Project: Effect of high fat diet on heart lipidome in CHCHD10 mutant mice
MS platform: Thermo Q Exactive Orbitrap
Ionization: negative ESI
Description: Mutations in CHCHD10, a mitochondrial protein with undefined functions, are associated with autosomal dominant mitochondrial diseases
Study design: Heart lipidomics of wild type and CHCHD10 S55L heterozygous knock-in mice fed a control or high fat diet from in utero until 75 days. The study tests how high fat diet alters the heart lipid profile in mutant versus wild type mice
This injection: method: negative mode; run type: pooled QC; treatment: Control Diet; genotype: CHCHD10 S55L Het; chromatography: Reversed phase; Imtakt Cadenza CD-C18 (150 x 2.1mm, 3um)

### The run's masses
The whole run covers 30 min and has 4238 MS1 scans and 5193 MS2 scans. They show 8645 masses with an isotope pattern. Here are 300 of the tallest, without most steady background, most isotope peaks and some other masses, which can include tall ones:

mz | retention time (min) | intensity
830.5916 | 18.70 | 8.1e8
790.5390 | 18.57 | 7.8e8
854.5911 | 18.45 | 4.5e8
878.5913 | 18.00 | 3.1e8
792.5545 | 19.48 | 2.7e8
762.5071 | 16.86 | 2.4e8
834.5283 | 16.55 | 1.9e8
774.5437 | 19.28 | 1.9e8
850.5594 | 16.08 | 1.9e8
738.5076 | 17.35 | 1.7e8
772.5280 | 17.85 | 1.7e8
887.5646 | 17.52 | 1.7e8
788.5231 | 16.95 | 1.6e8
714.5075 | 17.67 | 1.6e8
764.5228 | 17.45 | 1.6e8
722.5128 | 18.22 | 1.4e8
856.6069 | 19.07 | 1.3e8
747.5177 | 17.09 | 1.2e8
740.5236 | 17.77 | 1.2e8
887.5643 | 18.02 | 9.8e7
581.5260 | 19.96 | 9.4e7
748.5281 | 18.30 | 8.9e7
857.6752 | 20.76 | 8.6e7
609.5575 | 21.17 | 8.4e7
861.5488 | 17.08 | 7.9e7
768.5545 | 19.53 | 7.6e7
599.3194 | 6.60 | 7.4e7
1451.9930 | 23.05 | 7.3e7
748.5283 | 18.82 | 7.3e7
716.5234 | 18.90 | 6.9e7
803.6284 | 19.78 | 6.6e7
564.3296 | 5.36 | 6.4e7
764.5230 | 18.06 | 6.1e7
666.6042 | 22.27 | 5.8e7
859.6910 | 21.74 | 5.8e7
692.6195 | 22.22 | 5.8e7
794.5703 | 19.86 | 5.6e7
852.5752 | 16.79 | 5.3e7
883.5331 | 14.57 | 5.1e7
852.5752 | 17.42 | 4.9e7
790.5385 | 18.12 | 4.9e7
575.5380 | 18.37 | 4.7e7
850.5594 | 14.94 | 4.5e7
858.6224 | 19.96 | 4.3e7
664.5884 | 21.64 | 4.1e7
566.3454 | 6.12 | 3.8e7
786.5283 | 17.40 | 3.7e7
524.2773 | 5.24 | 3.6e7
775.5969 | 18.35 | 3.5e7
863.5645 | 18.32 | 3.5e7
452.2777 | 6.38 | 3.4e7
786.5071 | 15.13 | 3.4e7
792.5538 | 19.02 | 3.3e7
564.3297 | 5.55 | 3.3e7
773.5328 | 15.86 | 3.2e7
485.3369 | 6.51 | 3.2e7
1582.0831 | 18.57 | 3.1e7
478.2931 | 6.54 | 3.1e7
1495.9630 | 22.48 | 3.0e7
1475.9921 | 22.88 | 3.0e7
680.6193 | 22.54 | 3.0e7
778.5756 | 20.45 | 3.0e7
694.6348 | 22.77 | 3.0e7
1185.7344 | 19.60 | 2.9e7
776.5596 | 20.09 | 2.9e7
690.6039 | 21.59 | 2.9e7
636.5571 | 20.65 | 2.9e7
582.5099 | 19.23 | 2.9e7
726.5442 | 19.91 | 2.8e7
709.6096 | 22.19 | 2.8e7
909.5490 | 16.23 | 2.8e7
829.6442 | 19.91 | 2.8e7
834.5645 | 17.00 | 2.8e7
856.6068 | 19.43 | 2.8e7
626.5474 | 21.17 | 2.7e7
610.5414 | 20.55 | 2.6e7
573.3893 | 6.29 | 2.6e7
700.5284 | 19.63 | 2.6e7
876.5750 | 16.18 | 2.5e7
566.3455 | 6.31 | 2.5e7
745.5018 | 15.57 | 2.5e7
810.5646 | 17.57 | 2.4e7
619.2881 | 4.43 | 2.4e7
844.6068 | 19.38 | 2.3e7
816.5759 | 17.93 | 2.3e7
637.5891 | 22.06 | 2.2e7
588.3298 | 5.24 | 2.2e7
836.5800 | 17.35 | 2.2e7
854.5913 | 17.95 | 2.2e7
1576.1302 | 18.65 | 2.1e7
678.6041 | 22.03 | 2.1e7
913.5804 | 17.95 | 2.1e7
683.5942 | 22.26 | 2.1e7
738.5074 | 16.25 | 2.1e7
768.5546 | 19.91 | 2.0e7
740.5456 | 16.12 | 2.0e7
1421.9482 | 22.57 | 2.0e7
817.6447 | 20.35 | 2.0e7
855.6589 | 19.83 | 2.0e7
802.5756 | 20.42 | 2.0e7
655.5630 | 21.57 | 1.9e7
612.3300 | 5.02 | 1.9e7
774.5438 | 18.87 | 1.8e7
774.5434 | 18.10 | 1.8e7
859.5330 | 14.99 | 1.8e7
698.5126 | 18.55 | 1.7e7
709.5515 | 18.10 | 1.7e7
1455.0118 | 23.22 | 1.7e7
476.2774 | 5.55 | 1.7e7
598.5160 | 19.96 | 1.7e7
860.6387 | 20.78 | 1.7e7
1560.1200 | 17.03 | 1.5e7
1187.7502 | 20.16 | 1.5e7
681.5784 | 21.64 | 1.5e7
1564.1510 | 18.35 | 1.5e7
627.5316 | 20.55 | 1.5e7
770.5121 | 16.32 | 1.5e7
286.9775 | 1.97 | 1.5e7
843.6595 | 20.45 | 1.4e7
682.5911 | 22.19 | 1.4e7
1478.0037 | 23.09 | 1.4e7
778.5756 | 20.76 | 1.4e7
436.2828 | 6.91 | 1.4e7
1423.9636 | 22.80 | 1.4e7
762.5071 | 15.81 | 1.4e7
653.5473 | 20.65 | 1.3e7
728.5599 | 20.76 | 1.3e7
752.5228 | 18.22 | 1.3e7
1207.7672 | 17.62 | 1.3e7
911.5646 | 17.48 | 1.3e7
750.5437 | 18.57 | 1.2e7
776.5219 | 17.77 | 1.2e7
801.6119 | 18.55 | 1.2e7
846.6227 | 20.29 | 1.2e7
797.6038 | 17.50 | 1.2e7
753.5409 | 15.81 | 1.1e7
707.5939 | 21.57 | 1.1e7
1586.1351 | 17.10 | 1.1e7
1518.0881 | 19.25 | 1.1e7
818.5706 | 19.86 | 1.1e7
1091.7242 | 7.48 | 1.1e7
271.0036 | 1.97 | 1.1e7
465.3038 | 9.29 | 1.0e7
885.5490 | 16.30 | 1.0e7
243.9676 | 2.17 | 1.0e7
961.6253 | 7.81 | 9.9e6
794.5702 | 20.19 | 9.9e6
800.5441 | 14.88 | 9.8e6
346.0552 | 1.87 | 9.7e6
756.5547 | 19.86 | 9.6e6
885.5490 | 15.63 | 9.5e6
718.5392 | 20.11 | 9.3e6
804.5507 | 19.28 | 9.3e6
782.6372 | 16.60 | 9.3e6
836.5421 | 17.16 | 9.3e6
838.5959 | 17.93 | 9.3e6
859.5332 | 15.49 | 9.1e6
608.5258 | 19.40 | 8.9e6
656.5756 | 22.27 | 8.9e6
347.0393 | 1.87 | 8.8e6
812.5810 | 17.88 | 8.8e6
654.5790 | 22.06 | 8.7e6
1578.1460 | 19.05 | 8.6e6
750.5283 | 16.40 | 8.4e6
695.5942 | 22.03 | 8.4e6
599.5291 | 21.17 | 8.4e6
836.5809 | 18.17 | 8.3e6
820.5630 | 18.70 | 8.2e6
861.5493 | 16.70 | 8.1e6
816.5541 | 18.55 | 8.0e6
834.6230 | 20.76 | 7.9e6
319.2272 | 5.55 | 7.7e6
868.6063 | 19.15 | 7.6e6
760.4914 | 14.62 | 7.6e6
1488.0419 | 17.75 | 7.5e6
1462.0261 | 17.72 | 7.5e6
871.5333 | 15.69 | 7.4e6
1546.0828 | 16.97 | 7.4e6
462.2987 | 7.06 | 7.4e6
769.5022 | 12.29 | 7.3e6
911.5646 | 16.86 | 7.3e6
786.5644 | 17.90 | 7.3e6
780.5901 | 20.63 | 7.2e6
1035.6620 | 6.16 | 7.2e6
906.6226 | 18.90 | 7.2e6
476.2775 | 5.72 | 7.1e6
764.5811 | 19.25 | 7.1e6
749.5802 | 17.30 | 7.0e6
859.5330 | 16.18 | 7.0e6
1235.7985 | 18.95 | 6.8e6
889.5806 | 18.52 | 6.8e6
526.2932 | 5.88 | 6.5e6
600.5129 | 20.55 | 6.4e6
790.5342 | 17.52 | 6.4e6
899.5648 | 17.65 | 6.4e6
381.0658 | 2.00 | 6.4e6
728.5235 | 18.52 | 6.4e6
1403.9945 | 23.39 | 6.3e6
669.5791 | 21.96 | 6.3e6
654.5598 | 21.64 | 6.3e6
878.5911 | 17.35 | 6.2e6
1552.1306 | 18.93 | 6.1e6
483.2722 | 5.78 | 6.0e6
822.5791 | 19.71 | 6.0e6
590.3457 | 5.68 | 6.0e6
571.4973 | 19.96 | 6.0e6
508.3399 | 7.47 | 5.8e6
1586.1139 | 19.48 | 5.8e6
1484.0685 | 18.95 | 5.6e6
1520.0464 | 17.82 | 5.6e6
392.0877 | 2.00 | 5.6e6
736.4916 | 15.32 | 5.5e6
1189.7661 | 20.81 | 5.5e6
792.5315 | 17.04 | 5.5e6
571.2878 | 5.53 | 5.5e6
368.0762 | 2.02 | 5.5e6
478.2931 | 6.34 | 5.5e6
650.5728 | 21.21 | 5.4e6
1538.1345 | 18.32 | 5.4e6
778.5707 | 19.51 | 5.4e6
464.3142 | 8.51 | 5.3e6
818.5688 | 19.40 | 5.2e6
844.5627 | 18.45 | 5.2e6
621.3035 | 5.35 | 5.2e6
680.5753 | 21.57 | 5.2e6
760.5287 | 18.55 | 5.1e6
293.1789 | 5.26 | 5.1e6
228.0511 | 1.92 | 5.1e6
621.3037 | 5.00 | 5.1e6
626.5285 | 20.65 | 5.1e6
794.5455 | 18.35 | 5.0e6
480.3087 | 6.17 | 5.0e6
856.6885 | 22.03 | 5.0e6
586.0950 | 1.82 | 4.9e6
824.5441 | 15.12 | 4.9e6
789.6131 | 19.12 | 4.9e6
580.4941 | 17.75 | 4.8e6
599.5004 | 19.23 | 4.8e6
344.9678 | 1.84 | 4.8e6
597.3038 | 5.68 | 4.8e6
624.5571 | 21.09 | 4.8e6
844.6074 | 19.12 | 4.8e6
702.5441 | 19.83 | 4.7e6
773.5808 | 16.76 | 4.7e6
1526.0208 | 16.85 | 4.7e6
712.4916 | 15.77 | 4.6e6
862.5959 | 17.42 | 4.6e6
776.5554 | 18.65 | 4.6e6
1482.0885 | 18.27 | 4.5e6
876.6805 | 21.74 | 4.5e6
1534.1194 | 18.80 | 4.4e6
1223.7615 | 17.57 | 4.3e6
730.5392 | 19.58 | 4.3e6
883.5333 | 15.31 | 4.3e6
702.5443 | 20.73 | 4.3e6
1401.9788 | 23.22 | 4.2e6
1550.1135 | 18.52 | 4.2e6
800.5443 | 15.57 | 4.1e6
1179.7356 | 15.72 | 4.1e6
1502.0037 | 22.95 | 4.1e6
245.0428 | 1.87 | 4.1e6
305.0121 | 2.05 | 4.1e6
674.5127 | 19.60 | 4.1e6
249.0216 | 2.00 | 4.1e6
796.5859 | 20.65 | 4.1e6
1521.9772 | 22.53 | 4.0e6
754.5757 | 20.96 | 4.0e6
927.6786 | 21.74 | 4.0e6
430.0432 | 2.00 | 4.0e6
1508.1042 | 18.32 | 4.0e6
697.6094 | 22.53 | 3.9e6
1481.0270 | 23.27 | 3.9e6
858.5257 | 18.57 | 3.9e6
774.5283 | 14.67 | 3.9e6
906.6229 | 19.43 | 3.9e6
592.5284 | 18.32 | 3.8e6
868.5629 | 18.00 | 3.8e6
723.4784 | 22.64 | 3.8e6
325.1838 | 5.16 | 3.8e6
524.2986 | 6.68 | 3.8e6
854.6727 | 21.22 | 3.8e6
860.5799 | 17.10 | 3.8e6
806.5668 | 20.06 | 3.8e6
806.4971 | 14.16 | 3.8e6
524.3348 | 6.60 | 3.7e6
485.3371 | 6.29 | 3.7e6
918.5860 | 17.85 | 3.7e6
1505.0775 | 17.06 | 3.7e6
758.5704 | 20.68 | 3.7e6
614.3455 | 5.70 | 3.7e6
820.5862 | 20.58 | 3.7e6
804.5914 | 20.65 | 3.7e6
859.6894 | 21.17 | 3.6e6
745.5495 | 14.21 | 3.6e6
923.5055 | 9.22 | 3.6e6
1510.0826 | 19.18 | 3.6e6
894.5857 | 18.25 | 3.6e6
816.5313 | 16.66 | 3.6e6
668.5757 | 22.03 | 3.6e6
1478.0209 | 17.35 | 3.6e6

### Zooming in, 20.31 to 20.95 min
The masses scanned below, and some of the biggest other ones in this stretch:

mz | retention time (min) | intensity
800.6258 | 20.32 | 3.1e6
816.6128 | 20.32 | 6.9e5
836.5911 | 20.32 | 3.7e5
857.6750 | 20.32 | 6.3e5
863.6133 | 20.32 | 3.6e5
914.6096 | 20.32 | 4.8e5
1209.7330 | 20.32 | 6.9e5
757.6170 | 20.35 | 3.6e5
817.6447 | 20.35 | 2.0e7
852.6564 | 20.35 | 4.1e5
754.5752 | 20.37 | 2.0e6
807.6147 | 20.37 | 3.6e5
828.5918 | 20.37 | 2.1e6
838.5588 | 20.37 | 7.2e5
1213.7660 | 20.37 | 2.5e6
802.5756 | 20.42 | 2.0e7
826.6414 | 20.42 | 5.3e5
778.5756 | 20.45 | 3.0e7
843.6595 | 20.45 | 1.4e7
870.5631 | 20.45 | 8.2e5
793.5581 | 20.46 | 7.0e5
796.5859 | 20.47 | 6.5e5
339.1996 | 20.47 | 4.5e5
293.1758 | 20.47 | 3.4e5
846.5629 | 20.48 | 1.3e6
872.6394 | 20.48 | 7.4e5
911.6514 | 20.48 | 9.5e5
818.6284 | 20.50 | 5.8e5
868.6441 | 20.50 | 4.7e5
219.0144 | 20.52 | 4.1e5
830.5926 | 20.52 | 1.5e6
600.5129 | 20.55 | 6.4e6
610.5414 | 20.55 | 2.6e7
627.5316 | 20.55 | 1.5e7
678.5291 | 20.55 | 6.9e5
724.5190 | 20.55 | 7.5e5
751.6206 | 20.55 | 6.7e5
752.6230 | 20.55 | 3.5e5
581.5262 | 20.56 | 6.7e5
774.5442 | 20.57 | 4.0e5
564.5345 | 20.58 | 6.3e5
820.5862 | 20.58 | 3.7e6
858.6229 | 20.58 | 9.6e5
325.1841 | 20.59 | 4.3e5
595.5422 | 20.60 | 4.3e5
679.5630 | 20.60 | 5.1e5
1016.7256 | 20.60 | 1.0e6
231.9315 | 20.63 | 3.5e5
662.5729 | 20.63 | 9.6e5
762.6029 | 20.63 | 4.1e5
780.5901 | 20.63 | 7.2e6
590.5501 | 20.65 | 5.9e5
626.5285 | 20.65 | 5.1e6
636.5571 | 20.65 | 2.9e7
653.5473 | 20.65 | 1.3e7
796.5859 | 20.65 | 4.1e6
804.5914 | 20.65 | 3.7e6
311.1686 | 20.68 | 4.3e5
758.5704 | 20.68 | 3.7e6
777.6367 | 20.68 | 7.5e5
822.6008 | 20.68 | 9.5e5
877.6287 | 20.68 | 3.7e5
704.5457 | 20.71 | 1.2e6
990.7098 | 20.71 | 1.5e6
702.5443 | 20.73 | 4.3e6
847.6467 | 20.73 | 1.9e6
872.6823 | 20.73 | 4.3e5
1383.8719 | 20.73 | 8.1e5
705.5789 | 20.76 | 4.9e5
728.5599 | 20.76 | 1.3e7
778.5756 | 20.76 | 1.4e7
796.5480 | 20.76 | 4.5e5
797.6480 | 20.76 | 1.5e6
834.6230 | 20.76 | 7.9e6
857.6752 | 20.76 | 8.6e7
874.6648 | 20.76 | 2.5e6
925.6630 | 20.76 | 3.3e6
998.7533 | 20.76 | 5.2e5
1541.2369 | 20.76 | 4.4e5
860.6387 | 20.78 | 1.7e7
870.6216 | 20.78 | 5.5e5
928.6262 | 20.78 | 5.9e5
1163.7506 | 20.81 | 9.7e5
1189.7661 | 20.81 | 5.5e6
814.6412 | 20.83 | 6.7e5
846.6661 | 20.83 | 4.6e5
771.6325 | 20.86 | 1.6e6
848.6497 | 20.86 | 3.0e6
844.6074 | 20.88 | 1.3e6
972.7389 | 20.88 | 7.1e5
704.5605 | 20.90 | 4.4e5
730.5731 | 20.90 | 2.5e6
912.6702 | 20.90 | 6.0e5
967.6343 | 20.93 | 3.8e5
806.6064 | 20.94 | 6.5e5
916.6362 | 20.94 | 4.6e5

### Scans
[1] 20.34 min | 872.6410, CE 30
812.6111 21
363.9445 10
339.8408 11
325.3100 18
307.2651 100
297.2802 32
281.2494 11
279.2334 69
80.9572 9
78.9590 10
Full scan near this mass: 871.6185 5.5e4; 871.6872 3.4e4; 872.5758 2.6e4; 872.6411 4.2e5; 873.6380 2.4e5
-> Composition C48H91NO10P-; not identified further. Estimated probability 1.00. Class: Glycerophospholipids.
Annotated peaks:
m/z 78.9590 O3P-
m/z 279.2334 C18H31O2-
m/z 297.2802 C19H37O2-
m/z 325.3100 C21H41O2-

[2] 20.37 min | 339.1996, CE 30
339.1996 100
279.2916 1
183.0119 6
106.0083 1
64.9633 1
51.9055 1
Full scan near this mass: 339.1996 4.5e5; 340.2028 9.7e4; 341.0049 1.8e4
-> Ranked ion formulas (unconfirmed): C19H31O3S- 0.12.

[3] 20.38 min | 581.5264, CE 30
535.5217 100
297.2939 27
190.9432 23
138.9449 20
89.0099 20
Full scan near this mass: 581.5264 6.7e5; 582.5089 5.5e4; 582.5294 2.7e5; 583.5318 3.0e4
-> Composition C35H69N2O4-; not identified further. Estimated probability 0.93. Class: Fatty Acyls.
Annotated peaks:
m/z 535.5217 C34H67N2O2- (CH2O2 lost)

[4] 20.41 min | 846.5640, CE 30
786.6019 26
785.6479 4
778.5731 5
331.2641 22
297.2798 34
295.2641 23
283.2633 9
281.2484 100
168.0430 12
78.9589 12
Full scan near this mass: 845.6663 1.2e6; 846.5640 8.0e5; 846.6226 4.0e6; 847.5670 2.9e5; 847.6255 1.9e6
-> Probably PE O-40:5, C45H82NO7P, as [M-H+HCOONa]-. Another ion of the same compound would help confirm this. Estimated probability 0.88. The spectrum may be mixed.
Annotated peaks:
m/z 78.9589 O3P-
m/z 281.2484 C18H33O2-
m/z 283.2633 C18H35O2-
m/z 295.2641 C19H35O2-
m/z 297.2798 C19H37O2-
m/z 331.2641 C22H35O2-

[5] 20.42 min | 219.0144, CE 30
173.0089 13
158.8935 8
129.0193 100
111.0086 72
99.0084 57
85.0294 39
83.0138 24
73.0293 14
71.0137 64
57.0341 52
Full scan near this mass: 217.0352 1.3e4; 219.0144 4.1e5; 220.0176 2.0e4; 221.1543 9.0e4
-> Composition C7H7O8-; not identified further. Estimated probability 0.99.
Annotated peaks:
m/z 57.0341 C3H5O-
m/z 71.0137 C3H3O2-
m/z 73.0293 C3H5O2-
m/z 83.0138 C4H3O2-
m/z 85.0294 C4H5O2-
m/z 99.0084 C4H3O3-
m/z 111.0086 C5H3O3-
m/z 129.0193 C5H5O4- (C2H2O4 lost)
m/z 173.0089 C6H5O6- (CH2O2 lost)

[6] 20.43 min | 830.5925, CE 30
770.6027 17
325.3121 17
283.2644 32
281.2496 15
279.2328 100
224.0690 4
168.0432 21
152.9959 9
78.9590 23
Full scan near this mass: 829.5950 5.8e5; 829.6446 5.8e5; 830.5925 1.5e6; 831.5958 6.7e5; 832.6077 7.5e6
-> Likely formula C44H84NO8P ([M+HCOO]-, ion C45H85NO10P-). Estimated probability 0.77. Class: Glycerophospholipids.
Annotated peaks:
m/z 78.9590 O3P-
m/z 152.9959 C3H6O5P-
m/z 168.0432 C4H11NO4P-
m/z 279.2328 C18H31O2-
m/z 283.2644 C18H35O2-

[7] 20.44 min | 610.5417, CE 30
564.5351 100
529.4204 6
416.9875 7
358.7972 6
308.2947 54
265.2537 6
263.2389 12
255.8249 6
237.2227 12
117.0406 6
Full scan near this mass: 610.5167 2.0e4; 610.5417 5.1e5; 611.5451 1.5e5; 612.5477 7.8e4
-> Composition C37H72NO5-; not identified further. Estimated probability 1.00. Class: Sphingolipids.
Annotated peaks:
m/z 237.2227 C16H29O-
m/z 265.2537 C18H33O-
m/z 308.2947 C20H38NO-
m/z 564.5351 C36H70NO3- (CH2O2 lost)

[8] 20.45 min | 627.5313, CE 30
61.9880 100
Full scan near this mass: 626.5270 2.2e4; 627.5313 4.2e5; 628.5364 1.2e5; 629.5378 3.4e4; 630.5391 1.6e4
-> Appears at about the same time as scan 7, and together they fit one molecule, C36H71NO3, as [M+HCOO]- there and [M+NO3]- here. So this ion is probably C36H71N2O6-.

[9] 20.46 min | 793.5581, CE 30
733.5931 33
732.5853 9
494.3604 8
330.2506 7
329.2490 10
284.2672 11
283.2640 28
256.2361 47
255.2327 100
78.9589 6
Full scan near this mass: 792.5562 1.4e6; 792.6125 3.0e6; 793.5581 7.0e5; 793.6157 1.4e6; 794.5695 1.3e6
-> Probably PE 40:5, C45H80NO8P, as [M-H]-. The selected precursor is its M+1 isotope peak. Estimated probability 0.86. The spectrum may be mixed.

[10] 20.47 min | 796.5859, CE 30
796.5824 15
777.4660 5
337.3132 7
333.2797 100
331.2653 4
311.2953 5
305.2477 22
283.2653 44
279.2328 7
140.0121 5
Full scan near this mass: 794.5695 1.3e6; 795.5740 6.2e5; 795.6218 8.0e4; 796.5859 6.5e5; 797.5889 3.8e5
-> The fragments point to phosphatidylethanolamine: PE 18:0_22:3, C45H84NO8P, [M-H]-. Chain lengths come from the fragments; sn-positions and double-bond positions are open.
Annotated peaks:
m/z 140.0121 C2H7NO4P-
m/z 279.2328 C18H31O2-
m/z 305.2477 C20H33O2-
m/z 311.2953 C20H39O2-
m/z 333.2797 C22H37O2-
m/z 796.5824 C45H83NO8P- precursor

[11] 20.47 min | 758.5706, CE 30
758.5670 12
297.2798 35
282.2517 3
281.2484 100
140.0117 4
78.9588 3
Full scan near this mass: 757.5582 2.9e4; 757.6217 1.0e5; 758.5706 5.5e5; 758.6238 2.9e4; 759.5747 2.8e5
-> PE 18:1_19:0, C42H82NO8P, [M-H]-; phosphatidylethanolamine by its class-specific fragments.
Annotated peaks:
m/z 140.0117 C2H7NO4P-
m/z 281.2484 C18H33O2-
m/z 297.2798 C19H37O2-
m/z 758.5670 C42H81NO8P- precursor

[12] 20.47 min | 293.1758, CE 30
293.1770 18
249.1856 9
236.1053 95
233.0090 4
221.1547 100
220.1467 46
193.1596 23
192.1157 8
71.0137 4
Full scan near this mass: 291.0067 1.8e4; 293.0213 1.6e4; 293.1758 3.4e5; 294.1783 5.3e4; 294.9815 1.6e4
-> Likely CC(C)(C)C1=CC(O)(CCC(=O)O)C=C(C(C)(C)C)C1=O or a close isomer (C17H26O4, [M-H]-). Estimated probability 0.82. Class: Prenol lipids.
Annotated peaks:
m/z 193.1596 C13H21O-
m/z 220.1467 C14H20O2-•
m/z 221.1547 C14H21O2- (C3H4O2 lost)
m/z 236.1053 C13H16O4-•
m/z 249.1856 C16H25O2- (CO2 lost)
m/z 293.1770 C17H25O4- precursor
Ranked candidates for C17H26O4 [M-H]-:
CC(C)(C)C1=CC(O)(CCC(=O)O)C=C(C(C)(C)C)C1=O (0.46)
none of these (0.54)

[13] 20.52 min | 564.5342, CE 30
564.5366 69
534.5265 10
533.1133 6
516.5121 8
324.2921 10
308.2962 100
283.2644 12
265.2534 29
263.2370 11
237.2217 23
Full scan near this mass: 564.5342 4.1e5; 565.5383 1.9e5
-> Appears at about the same time as scan 7, and the two masses fit one molecule, C36H71NO3, as [M+HCOO]- there and [M-H]- here. Lipid Cer 36:1;O2 (C36H71NO3, [M-H]-), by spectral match. Only the total of carbons and double bonds is known. (ceramide).
Annotated peaks:
m/z 237.2217 C16H29O-
m/z 263.2370 C18H31O-
m/z 265.2534 C18H33O-
m/z 283.2644 C18H35O2-
m/z 308.2962 C20H38NO-
m/z 564.5366 C36H70NO3- precursor

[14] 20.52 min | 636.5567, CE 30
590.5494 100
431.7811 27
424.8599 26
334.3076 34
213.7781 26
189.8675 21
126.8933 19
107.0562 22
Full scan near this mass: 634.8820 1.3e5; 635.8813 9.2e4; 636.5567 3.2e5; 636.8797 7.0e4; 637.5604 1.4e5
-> Ion formula probably C39H74NO5-. Some main peaks are unassigned, so the spectrum may be mixed.

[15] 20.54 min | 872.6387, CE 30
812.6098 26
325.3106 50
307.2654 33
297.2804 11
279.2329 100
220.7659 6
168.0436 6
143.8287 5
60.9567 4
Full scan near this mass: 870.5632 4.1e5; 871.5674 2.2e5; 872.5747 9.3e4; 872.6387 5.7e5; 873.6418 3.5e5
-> Composition C48H91NO10P-; not identified further. Estimated probability 0.99. Class: Glycerophospholipids.
Annotated peaks:
m/z 168.0436 C4H11NO4P-
m/z 279.2329 C18H31O2-
m/z 297.2804 C19H37O2-
m/z 325.3106 C21H41O2-

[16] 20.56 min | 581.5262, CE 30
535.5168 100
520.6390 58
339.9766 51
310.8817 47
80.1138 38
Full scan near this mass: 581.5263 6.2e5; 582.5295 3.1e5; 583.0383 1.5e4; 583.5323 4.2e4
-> Ion formula probably C35H69N2O4-. Some main peaks are unassigned, so the spectrum may be mixed.

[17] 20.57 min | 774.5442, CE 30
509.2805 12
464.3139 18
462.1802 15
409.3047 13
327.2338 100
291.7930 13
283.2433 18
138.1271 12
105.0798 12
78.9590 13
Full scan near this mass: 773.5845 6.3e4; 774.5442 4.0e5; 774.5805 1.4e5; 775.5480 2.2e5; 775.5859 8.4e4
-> A weak lead: PE O-40:7, C45H78NO7P, [M-H]-. Estimated probability 0.51.
Annotated peaks:
m/z 78.9590 O3P-
m/z 283.2433 C21H31-
m/z 327.2338 C22H31O2-
m/z 462.1802 C24H31O7P-•
m/z 464.3139 C23H47NO6P-

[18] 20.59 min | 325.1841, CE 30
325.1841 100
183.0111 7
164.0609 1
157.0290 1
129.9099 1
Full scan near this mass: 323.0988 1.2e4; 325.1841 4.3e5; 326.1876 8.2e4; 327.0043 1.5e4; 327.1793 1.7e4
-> Likely formula C18H30O3S ([M-H]-, ion C18H29O3S-). Estimated probability 0.73. Class: Benzene and substituted derivatives.
Annotated peaks:
m/z 183.0111 C8H7O3S-
m/z 325.1841 C18H29O3S- precursor

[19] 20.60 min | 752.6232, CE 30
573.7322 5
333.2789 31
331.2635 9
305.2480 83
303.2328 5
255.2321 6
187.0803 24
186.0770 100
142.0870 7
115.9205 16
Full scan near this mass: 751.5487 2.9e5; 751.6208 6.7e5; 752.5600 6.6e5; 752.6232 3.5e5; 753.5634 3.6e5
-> Ranked ion formulas (unconfirmed): C45H86NO5S- 0.15. The spectrum may be mixed.

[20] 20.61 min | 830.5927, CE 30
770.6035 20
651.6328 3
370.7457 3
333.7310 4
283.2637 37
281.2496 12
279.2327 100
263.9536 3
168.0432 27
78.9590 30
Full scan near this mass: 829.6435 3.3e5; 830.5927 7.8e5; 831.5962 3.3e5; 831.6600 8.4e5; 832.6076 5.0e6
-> Ion formula probably C45H85NO10P-. Estimated probability 0.62.
Annotated peaks:
m/z 78.9590 O3P-
m/z 168.0432 C4H11NO4P-
m/z 279.2327 C18H31O2-
m/z 283.2637 C18H35O2-

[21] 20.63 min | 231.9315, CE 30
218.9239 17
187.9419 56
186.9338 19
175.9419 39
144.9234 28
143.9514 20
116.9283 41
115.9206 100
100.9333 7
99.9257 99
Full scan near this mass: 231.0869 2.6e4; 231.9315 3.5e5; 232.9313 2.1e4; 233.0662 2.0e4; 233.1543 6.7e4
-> Likely inorganic or metal-containing ion. Estimated probability 0.80.

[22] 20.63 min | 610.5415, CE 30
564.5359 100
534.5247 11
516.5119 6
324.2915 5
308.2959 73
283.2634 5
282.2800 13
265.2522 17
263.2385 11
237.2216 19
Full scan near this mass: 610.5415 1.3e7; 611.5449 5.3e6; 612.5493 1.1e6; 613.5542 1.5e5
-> Elutes with scan 13, and together they fit one molecule, C36H71NO3, as [M-H]- there and [M+HCOO]- here. That would make the ion C37H72NO5-.
Annotated peaks:
m/z 237.2216 C16H29O-
m/z 263.2385 C18H31O-
m/z 282.2800 C18H36NO-
m/z 283.2634 C18H35O2-
m/z 308.2959 C20H38NO-
m/z 324.2915 C20H38NO2-
m/z 534.5247 C35H68NO2- (C2H4O3 lost)
m/z 564.5359 C36H70NO3- (CH2O2 lost)

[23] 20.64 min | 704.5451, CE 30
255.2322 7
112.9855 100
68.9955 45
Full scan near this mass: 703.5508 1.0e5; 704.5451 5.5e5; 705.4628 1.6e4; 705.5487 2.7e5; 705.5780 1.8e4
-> Composition C40H73F3NO5-; not identified further. Estimated probability 0.95. Class: Fatty Acyls. Another ion of the same compound would help confirm this.
Annotated peaks:
m/z 68.9955 CF3-
m/z 112.9855 C2F3O2-
m/z 255.2322 C16H31O2-

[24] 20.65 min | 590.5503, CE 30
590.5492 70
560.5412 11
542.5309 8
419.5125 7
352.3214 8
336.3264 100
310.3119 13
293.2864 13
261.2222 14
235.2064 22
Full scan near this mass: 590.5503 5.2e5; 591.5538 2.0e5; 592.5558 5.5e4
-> Comes out with scan 14, and the two masses fit one molecule, C38H73NO3, as [M+HCOO]- there and [M-H]- here. That would make the ion C38H72NO3-.
Annotated peaks:
m/z 235.2064 C16H27O-
m/z 261.2222 C18H29O-
m/z 310.3119 C20H40NO-
m/z 336.3264 C22H42NO-
m/z 352.3214 C22H42NO2-
m/z 542.5309 C37H68NO- (CH4O2 lost)
m/z 560.5412 C37H70NO2- (CH2O lost)
m/z 590.5492 C38H72NO3- precursor

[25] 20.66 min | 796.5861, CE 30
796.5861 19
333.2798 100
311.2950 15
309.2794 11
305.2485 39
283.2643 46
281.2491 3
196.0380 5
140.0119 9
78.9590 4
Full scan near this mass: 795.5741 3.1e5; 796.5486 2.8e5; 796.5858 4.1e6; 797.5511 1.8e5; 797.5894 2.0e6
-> Level 3: PE 18:0_22:3 | C45H84NO8P | [M-H]-.
Annotated peaks:
m/z 140.0119 C2H7NO4P-
m/z 196.0380 C5H11NO5P-
m/z 283.2643 C18H35O2-
m/z 305.2485 C20H33O2-
m/z 309.2794 C20H37O2-
m/z 311.2950 C20H39O2-
m/z 333.2798 C22H37O2-
m/z 796.5861 C45H83NO8P- precursor

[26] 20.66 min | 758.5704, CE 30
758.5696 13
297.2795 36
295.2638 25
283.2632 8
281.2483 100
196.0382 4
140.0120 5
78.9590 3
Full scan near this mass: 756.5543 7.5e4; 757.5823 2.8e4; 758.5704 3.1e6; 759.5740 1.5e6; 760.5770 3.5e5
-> phosphatidylethanolamine; PE 18:1_19:0; C42H82NO8P; [M-H]-. Double-bond positions are not determined.
Annotated peaks:
m/z 140.0120 C2H7NO4P-
m/z 281.2483 C18H33O2-
m/z 283.2632 C18H35O2-
m/z 295.2638 C19H35O2-
m/z 297.2795 C19H37O2-
m/z 758.5696 C42H81NO8P- precursor

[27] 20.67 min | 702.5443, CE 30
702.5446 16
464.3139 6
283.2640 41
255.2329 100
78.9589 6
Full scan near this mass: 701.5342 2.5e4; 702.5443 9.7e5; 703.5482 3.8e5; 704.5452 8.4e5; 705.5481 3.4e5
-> Likely formula C39H78NO7P ([M-H]-, ion C39H77NO7P-). Estimated probability 0.98. Class: Glycerophospholipids.
Annotated peaks:
m/z 78.9589 O3P-
m/z 255.2329 C16H31O2-
m/z 283.2640 C18H35O2-
m/z 464.3139 C23H47NO6P-
m/z 702.5446 C39H77NO7P- precursor

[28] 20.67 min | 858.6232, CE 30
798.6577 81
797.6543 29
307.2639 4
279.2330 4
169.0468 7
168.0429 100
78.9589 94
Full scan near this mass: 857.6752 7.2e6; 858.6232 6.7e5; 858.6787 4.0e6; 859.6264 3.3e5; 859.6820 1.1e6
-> Probably PC 38:2, C46H88NO8P, as [M+HCOO]-. This scan alone may not settle the call. Estimated probability 0.89. The spectrum may be mixed.
Annotated peaks:
m/z 78.9589 O3P-
m/z 168.0429 C4H11NO4P-

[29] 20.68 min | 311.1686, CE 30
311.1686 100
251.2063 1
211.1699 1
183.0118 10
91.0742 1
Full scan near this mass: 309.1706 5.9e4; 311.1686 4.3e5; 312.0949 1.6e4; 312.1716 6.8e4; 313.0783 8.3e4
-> Likely C11-LAS, CCCCCCC(CCCC)c1ccc(S(=O)(=O)O)cc1 or a close isomer (C17H28O3S, [M-H]-). Estimated probability 0.78.
Annotated peaks:
m/z 183.0118 C8H7O3S-
m/z 211.1699 C13H23O2- (C4H4OS lost)
m/z 311.1686 C17H27O3S- precursor
Ranked candidates for C17H28O3S [M-H]-:
C11-LAS, CCCCCCC(CCCC)c1ccc(S(=O)(=O)O)cc1 (0.35)
4-undecan-3-ylbenzenesulfonic acid, CCCCCCCCC(CC)c1ccc(S(=O)(=O)O)cc1 (0.14)
4-undecylbenzenesulfonic acid, CCCCCCCCCCCc1ccc(S(=O)(=O)O)cc1 (0.04)
none of these (0.47)

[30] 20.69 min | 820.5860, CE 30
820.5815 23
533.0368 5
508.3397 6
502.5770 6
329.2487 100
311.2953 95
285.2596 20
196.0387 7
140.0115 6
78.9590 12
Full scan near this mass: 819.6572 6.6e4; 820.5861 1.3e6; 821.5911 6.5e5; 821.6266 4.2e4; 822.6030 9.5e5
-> Lipid: PE 20:0_22:5 (C47H84NO8P, [M-H]-). Chain lengths come from the fragments; sn-positions and double-bond positions are open.
Annotated peaks:
m/z 78.9590 O3P-
m/z 140.0115 C2H7NO4P-
m/z 196.0387 C5H11NO5P-
m/z 285.2596 C21H33-
m/z 311.2953 C20H39O2-
m/z 329.2487 C22H33O2-
m/z 508.3397 C25H51NO7P-
m/z 820.5815 C47H83NO8P- precursor

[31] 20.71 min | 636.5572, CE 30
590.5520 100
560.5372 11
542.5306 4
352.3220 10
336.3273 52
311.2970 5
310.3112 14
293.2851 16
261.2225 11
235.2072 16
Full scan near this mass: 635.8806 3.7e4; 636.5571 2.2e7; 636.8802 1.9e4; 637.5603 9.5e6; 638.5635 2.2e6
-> Composition C39H74NO5-; not identified further. Estimated probability 1.00. Class: Fatty Acyls.
Annotated peaks:
m/z 235.2072 C16H27O-
m/z 261.2225 C18H29O-
m/z 293.2851 C20H37O-
m/z 310.3112 C20H40NO-
m/z 336.3273 C22H42NO-
m/z 352.3220 C22H42NO2-
m/z 590.5520 C38H72NO3- (CH2O2 lost)

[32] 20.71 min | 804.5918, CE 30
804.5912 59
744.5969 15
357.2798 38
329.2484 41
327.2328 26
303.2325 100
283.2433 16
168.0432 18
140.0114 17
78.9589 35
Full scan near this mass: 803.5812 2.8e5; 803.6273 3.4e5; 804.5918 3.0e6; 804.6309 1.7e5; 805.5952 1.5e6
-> Likely formula C47H84NO7P ([M-H]-, ion C47H83NO7P-). Estimated probability 0.96. Class: Glycerophospholipids.
Annotated peaks:
m/z 78.9589 O3P-
m/z 140.0114 C2H7NO4P-
m/z 168.0432 C4H11NO4P-
m/z 283.2433 C21H31-
m/z 303.2325 C20H31O2-
m/z 327.2328 C22H31O2-
m/z 329.2484 C22H33O2-
m/z 357.2798 C24H37O2-
m/z 804.5912 C47H83NO7P- precursor

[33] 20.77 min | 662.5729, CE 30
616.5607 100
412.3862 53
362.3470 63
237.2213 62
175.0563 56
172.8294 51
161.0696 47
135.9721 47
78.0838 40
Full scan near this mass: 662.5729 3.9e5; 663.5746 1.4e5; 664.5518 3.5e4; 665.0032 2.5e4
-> Ion formula probably C41H76NO5-.

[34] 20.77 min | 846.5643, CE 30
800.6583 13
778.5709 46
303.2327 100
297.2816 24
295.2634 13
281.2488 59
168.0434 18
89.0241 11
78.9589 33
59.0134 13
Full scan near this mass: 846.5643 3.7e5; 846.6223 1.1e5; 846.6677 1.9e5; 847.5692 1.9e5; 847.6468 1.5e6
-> A weak lead: PC 40:7;O, C48H82NO9P, [M-H]-. Estimated probability 0.52.
Annotated peaks:
m/z 59.0134 C2H3O2-
m/z 78.9589 O3P-
m/z 89.0241 C3H5O3-
m/z 168.0434 C4H11NO4P-
m/z 281.2488 C18H33O2-
m/z 295.2634 C19H35O2-
m/z 303.2327 C20H31O2-

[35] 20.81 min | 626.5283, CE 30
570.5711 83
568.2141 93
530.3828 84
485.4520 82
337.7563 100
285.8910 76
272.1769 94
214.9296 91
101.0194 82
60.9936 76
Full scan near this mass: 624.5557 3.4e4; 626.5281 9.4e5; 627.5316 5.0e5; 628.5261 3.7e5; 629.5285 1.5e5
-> This mass peaks at the same time as that of scan 14, and together they fit one molecule, C38H73NO3, as [M+HCOO]- there and [M+Cl]- here. That would make the ion C38H73ClNO3-.

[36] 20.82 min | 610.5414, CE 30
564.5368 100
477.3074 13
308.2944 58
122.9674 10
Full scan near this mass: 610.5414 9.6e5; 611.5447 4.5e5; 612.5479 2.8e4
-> This mass peaks at the same time as that of scan 13, and together they fit one molecule, C36H71NO3, as [M-H]- there and [M+HCOO]- here. That would make the ion C37H72NO5-.
Annotated peaks:
m/z 564.5368 C36H70NO3- (CH2O2 lost)

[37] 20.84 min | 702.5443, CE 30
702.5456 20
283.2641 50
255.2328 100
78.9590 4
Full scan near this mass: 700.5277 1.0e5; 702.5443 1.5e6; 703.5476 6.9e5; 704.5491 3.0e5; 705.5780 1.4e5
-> Likely formula C39H78NO7P ([M-H]-, ion C39H77NO7P-). Estimated probability 0.97. Class: Glycerophospholipids.
Annotated peaks:
m/z 255.2328 C16H31O2-
m/z 283.2641 C18H35O2-
m/z 702.5456 C39H77NO7P- precursor

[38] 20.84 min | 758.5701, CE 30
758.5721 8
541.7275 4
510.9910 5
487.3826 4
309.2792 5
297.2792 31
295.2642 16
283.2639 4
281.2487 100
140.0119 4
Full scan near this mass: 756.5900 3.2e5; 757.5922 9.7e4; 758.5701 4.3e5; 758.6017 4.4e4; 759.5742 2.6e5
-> Lipid: PE 18:1_19:0 (C42H82NO8P, [M-H]-). Chain lengths come from the fragments; sn-positions and double-bond positions are open.
Annotated peaks:
m/z 140.0119 C2H7NO4P-
m/z 281.2487 C18H33O2-
m/z 283.2639 C18H35O2-
m/z 295.2642 C19H35O2-
m/z 297.2792 C19H37O2-
m/z 309.2792 C20H37O2-
m/z 758.5721 C42H81NO8P- precursor

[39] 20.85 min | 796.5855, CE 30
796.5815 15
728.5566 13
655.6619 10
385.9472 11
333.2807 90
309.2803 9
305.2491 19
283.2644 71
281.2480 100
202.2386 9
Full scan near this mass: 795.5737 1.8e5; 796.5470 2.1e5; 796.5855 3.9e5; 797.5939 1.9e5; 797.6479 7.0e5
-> [M-H]- of PE 18:0_22:3, C45H84NO8P (rule-based lipid annotation). Chain lengths come from the fragments; sn-positions and double-bond positions are open.
Annotated peaks:
m/z 281.2480 C18H33O2-
m/z 283.2644 C18H35O2-
m/z 305.2491 C20H33O2-
m/z 309.2803 C20H37O2-
m/z 333.2807 C22H37O2-
m/z 796.5815 C45H83NO8P- precursor

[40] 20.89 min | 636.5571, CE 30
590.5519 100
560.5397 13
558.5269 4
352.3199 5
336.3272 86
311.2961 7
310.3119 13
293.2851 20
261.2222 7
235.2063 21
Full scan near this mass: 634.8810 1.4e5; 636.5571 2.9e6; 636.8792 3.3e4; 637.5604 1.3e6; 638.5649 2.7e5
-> Composition C39H74NO5-; not identified further. Estimated probability 1.00. Class: Fatty Acyls.
Annotated peaks:
m/z 235.2063 C16H27O-
m/z 261.2222 C18H29O-
m/z 293.2851 C20H37O-
m/z 310.3119 C20H40NO-
m/z 311.2961 C20H39O2-
m/z 336.3272 C22H42NO-
m/z 560.5397 C37H70NO2- (C2H4O3 lost)
m/z 590.5519 C38H72NO3- (CH2O2 lost)

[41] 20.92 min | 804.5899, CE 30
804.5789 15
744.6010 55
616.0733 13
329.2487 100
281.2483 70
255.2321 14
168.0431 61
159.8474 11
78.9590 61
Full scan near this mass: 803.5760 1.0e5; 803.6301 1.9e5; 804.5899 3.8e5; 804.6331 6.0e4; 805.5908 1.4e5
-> Likely formula C47H84NO7P ([M-H]-, ion C47H83NO7P-). Estimated probability 0.92. Class: Glycerophospholipids. This scan alone may not settle the call.
Annotated peaks:
m/z 78.9590 O3P-
m/z 168.0431 C4H11NO4P-
m/z 255.2321 C16H31O2-
m/z 281.2483 C18H33O2-
m/z 329.2487 C22H33O2-

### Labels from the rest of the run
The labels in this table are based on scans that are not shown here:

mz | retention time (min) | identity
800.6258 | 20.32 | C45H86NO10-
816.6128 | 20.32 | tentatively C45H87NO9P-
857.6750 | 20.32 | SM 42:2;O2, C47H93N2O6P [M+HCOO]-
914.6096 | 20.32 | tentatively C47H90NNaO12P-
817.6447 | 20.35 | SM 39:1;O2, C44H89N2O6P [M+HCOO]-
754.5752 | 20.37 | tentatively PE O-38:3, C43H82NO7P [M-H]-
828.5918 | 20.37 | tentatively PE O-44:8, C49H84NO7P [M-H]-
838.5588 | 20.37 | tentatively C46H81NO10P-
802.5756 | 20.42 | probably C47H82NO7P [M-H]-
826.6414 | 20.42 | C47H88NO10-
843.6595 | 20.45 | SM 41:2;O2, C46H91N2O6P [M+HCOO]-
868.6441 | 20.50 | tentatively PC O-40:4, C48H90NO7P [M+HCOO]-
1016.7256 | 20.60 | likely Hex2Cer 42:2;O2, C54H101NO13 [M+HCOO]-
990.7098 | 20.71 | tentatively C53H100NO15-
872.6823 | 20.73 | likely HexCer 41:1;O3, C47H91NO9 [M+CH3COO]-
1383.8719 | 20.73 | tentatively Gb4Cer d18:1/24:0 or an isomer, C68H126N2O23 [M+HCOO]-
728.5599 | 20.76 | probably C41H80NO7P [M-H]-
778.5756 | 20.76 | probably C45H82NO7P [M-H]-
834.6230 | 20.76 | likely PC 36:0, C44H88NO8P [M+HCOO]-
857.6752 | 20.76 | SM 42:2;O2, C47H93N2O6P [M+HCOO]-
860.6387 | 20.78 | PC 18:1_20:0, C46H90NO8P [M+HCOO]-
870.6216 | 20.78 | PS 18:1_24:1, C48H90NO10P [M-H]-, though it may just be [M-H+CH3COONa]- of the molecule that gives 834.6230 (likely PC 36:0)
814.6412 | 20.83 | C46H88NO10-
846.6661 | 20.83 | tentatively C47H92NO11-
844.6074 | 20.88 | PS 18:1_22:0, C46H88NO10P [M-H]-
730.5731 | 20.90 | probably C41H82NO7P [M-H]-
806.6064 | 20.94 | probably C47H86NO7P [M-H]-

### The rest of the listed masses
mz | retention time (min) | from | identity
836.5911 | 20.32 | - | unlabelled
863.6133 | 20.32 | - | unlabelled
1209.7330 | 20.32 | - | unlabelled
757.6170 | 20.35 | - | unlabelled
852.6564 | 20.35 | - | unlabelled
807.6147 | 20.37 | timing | probably [M+Cl]- of the molecule that gives 817.6447 (SM 39:1;O2)
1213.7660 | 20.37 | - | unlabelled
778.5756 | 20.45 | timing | probably [M-H]- of the molecule that gives 846.5629 (likely PE O-40:5)
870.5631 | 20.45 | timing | probably [M-H+HCOONa]- of the molecule that gives 802.5756 (C47H82NO7P)
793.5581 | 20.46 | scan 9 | perhaps an isotope peak of C45H79NO8P-
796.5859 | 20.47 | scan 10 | PE 18:0_22:3, C45H84NO8P [M-H]-
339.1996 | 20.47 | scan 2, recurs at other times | unlabelled (perhaps background, or a peak's tail)
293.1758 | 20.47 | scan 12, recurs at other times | likely CC(C)(C)C1=CC(O)(CCC(=O)O)C=C(C(C)(C)C)C1=O or an isomer, C17H26O4 [M-H]-, usually a lab contaminant (perhaps background, or a peak's tail)
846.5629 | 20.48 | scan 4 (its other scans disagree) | likely PE O-40:5, C45H82NO7P [M-H+HCOONa]- (the spectrum may be mixed)
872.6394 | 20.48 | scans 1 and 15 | C48H91NO10P-
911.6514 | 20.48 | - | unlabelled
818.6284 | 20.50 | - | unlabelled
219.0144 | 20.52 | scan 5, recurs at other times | C7H7O8- (perhaps background, or a peak's tail)
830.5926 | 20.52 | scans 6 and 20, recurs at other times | probably C44H84NO8P [M+HCOO]- (perhaps background, or a peak's tail)
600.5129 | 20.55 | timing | probably [M+Cl]- of the molecule that gives 564.5345 (putatively Cer 36:1;O2)
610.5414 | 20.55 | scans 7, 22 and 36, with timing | probably [M+HCOO]- of the molecule that gives 564.5345 (putatively Cer 36:1;O2)
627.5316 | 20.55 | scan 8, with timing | probably [M+NO3]- of the molecule that gives 564.5345 (putatively Cer 36:1;O2)
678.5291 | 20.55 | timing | probably [M+CF3COO]- of the molecule that gives 564.5345 (putatively Cer 36:1;O2)
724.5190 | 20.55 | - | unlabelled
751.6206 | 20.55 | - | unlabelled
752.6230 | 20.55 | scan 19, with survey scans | probably an isotope peak of 751.6206
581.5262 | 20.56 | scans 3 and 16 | C35H69N2O4-
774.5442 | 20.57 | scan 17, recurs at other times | tentatively PE O-40:7, C45H78NO7P [M-H]- (perhaps background, or a peak's tail)
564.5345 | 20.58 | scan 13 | putatively Cer 36:1;O2, C36H71NO3 [M-H]-
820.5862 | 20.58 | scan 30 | PE 20:0_22:5, C47H84NO8P [M-H]-
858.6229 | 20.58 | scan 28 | likely PC 38:2, C46H88NO8P [M+HCOO]- (the spectrum may be mixed)
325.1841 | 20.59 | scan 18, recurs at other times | probably C18H30O3S [M-H]- (perhaps background, or a peak's tail)
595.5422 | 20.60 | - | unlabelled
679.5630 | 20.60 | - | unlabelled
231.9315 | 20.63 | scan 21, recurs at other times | probably an inorganic or metal-containing ion (perhaps background, or a peak's tail)
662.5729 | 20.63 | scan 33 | tentatively C41H76NO5-
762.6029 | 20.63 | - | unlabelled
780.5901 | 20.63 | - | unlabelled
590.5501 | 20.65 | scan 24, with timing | probably [M-H]- of the molecule that gives 636.5571 (tentatively C38H73NO3)
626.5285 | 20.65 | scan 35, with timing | probably [M+Cl]- of the molecule that gives 636.5571 (tentatively C38H73NO3)
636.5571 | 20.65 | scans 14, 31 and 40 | tentatively C39H74NO5- (the spectrum may be mixed), which with 590.5501, 626.5285 and 653.5473 fits [M+HCOO]- of C38H73NO3
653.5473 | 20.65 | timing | probably [M+NO3]- of the molecule that gives 636.5571 (tentatively C38H73NO3)
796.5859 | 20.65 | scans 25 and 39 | PE 18:0_22:3, C45H84NO8P [M-H]-
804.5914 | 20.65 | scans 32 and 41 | probably C47H84NO7P [M-H]-
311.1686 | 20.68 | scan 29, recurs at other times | likely C11-LAS or an isomer, C17H28O3S [M-H]-, usually a lab contaminant (perhaps background, or a peak's tail)
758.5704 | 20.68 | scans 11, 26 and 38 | PE 18:1_19:0, C42H82NO8P [M-H]-
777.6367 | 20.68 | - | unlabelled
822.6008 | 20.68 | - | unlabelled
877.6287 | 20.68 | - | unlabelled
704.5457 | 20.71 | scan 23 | probably C40H73F3NO5-
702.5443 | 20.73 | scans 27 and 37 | probably C39H78NO7P [M-H]-
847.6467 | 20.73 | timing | probably [M+Cl]- of the molecule that gives 857.6752 (SM 42:2;O2)
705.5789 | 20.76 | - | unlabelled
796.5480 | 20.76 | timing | probably [M-H+HCOONa]- of the molecule that gives 728.5599 (C41H80NO7P)
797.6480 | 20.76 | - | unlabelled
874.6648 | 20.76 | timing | probably [M+NO3]- of the molecule that gives 857.6752 (SM 42:2;O2)
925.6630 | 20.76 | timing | probably [M+HCOO+HCOONa]- of the molecule that gives 857.6752 (SM 42:2;O2)
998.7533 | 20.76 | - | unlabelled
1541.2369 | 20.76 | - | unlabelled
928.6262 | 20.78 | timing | probably [M+HCOO+HCOONa]- of the molecule that gives 860.6387 (PC 18:1_20:0)
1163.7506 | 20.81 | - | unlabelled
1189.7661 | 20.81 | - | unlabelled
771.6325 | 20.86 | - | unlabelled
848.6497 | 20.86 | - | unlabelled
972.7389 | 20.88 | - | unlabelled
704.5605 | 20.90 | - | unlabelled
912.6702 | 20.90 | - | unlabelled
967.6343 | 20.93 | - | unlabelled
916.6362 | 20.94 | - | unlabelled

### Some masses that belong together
- At 20.35 min, 2 masses probably come from one molecule, SM 39:1;O2 (C44H89N2O6P): 817.6447 [M+HCOO]- and 807.6147 [M+Cl]-.
- At 20.42 min, 2 masses probably come from one molecule, C47H82NO7P: 802.5756 [M-H]- and 870.5631 [M-H+HCOONa]-.
- At 20.48 min, 2 masses probably come from one molecule, likely PE O-40:5 (C45H82NO7P): 846.5629 [M-H+HCOONa]- and 778.5756 [M-H]-.
- At 20.58 min, 5 masses probably come from one molecule, putatively Cer 36:1;O2 (C36H71NO3): 564.5345 [M-H]-, 610.5414 [M+HCOO]-, 600.5129 [M+Cl]-, 627.5316 [M+NO3]- and 678.5291 [M+CF3COO]-.
- At 20.65 min, 4 masses probably come from one molecule, C38H73NO3: 636.5571 [M+HCOO]-, 590.5501 [M-H]-, 626.5285 [M+Cl]- and 653.5473 [M+NO3]-.
- At 20.76 min, 4 masses probably come from one molecule, SM 42:2;O2 (C47H93N2O6P): 857.6752 [M+HCOO]-, 847.6467 [M+Cl]-, 874.6648 [M+NO3]- and 925.6630 [M+HCOO+HCOONa]-.
- At 20.76 min, 2 masses probably come from one molecule, C41H80NO7P: 728.5599 [M-H]- and 796.5480 [M-H+HCOONa]-.
- At 20.78 min, 2 masses probably come from one molecule, PC 18:1_20:0 (C46H90NO8P): 860.6387 [M+HCOO]- and 928.6262 [M+HCOO+HCOONa]-.